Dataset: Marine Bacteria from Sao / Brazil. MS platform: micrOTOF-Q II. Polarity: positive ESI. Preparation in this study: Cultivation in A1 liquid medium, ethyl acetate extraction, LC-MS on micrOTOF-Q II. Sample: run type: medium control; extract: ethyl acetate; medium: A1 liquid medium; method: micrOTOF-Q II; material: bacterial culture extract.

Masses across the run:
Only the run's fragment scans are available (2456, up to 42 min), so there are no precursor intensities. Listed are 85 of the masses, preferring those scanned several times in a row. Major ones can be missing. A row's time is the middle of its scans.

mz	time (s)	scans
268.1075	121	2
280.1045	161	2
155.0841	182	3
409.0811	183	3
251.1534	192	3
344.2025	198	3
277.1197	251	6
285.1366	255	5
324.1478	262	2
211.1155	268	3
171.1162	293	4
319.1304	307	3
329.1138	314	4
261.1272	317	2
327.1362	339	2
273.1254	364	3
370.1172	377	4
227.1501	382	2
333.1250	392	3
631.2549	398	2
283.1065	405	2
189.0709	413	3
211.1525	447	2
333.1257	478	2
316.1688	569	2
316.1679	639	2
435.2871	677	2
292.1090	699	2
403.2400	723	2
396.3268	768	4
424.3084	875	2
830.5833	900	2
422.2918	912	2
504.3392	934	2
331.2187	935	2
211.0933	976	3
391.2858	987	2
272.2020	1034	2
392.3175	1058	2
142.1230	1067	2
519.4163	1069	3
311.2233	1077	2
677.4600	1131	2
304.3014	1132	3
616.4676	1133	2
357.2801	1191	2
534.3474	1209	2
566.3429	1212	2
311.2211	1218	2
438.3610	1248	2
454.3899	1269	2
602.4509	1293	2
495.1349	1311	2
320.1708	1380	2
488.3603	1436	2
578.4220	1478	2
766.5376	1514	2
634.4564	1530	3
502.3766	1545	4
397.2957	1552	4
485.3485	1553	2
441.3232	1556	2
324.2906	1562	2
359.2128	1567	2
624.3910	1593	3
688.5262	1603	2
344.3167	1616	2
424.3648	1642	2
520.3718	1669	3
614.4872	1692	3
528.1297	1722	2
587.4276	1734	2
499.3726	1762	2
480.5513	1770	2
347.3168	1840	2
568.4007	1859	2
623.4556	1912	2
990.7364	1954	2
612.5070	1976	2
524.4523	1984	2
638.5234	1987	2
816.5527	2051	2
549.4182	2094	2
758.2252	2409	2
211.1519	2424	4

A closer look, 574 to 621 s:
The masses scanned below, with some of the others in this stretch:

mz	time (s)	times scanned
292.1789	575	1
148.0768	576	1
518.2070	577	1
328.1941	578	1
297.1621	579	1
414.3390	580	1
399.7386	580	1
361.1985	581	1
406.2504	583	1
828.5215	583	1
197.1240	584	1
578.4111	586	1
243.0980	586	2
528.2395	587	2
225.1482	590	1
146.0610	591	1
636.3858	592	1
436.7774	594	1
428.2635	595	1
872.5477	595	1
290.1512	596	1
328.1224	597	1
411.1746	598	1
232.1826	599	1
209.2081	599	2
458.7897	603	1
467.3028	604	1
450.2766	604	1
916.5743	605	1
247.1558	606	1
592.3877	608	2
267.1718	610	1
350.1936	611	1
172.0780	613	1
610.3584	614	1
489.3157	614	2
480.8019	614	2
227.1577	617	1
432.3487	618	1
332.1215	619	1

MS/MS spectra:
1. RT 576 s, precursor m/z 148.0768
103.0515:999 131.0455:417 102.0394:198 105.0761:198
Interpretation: The ion is C9H10NO+. Much of the strong signal is not assigned to this ion.

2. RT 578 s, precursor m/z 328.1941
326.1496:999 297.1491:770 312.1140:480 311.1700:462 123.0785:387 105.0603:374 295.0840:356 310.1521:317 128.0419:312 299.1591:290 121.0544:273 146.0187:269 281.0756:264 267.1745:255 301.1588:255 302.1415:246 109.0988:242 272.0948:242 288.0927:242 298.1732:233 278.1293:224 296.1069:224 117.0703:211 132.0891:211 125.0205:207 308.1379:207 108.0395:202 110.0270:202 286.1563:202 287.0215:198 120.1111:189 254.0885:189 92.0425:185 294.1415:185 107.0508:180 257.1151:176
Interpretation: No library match. No formula scored well. Neutral losses: CH5N to 297.1491. Small ions: 120.1111 C4H14N3O+, 117.0703 C9H9+.

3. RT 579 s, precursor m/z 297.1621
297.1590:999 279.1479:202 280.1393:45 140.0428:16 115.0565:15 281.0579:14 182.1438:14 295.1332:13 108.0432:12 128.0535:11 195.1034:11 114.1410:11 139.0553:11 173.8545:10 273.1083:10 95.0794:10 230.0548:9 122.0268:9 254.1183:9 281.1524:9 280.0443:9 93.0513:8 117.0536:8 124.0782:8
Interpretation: Assigned ions: 279.1479 C18H19N2O+, 108.0432 C6H6NO+. Tentative composition C18H21N2O2+. Estimated probability 0.53.

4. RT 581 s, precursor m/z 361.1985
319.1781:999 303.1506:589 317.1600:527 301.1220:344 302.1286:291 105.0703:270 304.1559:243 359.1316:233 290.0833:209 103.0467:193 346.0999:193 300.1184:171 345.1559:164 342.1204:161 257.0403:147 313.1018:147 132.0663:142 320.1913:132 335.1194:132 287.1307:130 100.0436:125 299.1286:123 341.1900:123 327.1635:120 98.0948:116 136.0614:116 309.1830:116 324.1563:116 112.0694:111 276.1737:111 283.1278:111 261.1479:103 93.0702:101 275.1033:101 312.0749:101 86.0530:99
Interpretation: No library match. No formula scored well. Neutral losses: HF to 341.1900. Small ions: 105.0703 C8H9+, 98.0948 C6H12N+, 93.0702 C7H9+.

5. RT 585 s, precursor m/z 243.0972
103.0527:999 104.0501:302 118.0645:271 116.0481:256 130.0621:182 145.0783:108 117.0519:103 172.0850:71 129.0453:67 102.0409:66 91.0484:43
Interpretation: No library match. Candidate ion formulas, none certain: C10H15N2O5+, score 0.09.

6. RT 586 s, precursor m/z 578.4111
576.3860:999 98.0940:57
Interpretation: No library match. Candidate ion formulas, none certain: C33H56NO7+, score 0.18.

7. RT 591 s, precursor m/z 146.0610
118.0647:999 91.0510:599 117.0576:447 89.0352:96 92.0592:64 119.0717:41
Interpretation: C9H7NO, seen as [M+H]+. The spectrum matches 6-Quinolinol, Oc1ccc2ncccc2c1 (MSI level 2). Ambiguous: Indole-4-carboxaldehyde (O=Cc1cccc2[nH]ccc12) fits too.

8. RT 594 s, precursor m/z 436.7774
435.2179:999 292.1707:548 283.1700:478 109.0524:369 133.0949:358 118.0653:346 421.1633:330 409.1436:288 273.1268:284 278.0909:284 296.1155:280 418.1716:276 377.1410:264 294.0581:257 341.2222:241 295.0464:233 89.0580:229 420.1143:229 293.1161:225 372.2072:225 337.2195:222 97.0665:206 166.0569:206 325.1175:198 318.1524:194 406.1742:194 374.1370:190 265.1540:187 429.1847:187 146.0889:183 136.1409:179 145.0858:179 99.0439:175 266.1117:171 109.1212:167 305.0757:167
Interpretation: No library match. No formula scored well. Small ions: 118.0653 C8H8N+, 89.0580 C4H9O2+.

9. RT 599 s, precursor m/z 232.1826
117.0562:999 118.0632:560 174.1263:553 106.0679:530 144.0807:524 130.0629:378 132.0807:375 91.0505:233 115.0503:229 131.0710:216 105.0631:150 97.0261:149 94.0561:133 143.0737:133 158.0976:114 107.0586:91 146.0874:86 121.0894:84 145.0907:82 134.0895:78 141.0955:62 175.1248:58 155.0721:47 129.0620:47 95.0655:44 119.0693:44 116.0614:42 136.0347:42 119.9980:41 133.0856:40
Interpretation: Fragment formulas: 174.1263 C12H16N+, 144.0807 C10H10N+, 132.0807 C9H10N+, 118.0632 C8H8N+, 107.0586 C6H7N2+. The ion is C14H22N3+. Estimated probability 0.94.

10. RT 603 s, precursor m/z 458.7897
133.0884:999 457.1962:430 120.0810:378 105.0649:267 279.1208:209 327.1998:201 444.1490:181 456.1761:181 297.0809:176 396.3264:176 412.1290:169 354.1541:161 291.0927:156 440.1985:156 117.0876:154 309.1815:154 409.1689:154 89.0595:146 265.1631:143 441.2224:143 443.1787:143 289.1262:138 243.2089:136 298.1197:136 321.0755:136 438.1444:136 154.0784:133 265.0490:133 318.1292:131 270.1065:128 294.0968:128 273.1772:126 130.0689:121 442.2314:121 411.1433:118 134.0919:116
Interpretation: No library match. No formula scored well. Small ions: 120.0810 C8H10N+, 89.0595 C4H9O2+.

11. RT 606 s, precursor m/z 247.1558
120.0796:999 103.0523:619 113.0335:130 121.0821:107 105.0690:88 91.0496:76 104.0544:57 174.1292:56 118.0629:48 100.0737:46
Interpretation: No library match. Candidate ion formulas, none certain: C13H19N4O+, score 0.16.

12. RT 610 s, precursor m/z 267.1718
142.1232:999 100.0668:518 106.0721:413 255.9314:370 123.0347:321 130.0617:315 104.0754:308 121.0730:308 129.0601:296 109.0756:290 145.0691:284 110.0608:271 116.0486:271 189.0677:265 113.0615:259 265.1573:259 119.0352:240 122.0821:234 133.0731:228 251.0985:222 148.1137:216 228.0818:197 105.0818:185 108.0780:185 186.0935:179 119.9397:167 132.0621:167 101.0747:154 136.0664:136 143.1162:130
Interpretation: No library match. No formula scored well. Small ions: 142.1232 C8H16NO+, 110.0608 C6H8NO+, 109.0756 C6H9N2+.

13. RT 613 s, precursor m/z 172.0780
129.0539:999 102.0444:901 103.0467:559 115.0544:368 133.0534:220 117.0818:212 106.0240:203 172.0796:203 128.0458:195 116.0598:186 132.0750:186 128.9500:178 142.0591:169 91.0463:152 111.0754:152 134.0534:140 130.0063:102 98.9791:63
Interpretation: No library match. No formula scored well.

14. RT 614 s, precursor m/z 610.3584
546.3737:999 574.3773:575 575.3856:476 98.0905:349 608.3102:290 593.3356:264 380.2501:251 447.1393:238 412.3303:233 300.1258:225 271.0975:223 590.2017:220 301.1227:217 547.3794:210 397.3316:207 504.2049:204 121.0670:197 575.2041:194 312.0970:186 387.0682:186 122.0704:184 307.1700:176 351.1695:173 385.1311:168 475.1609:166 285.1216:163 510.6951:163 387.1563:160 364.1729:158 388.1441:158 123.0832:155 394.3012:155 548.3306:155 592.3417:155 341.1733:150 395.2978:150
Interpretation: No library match. No formula scored well. Neutral losses: H2O to 592.3417, HCl to 574.3773.

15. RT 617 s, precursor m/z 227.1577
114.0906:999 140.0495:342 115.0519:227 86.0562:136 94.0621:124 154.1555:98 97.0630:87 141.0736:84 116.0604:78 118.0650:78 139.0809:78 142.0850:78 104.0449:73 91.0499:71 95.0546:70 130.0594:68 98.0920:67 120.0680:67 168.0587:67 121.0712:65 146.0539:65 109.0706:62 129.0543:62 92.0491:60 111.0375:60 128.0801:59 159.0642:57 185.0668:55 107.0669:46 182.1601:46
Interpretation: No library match. No formula scored well.

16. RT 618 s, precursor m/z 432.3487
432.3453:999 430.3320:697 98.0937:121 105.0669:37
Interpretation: Tentative composition C27H46NO3+. This ion alone may not settle the call.

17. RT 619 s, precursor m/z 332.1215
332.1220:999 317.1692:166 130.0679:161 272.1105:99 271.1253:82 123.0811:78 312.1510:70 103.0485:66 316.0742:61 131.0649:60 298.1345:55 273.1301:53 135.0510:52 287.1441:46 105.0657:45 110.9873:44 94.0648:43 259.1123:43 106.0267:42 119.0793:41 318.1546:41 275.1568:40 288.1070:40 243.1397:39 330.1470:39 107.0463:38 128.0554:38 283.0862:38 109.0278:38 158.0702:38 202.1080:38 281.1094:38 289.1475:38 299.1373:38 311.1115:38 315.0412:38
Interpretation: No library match. No formula scored well. Small ions: 123.0811 C8H11O+, 103.0485 C3H7N2O2+, 94.0648 C6H8N+.

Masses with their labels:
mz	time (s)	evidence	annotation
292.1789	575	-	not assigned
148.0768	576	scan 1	probably C9H10NO+ (the spectrum may be mixed)
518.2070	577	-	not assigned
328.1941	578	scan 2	not assigned
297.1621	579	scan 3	tentatively C18H21N2O2+
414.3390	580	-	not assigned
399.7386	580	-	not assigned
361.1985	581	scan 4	not assigned
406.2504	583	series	likely an ethoxylated polymer, one of a series 44.026 Da apart in neutral mass
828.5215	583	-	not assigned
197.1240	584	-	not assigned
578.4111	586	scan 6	not assigned
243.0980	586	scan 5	not assigned
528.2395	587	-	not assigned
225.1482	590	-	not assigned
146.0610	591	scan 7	putatively 6-Quinolinol or an isomer, C9H7NO [M+H]+
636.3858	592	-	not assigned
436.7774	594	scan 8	not assigned
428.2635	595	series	likely an ethoxylated polymer, one of a series 44.026 Da apart in neutral mass
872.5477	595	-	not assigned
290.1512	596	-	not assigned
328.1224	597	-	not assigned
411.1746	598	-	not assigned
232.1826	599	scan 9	C14H22N3+
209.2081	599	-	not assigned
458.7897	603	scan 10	not assigned
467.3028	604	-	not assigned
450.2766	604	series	likely an ethoxylated polymer, one of a series 44.026 Da apart in neutral mass
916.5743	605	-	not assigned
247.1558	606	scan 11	not assigned
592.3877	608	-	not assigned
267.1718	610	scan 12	not assigned
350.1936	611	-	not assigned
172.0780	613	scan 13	not assigned
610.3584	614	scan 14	not assigned
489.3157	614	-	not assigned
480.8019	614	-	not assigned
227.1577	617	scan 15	not assigned
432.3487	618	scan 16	tentatively C27H46NO3+
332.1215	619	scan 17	not assigned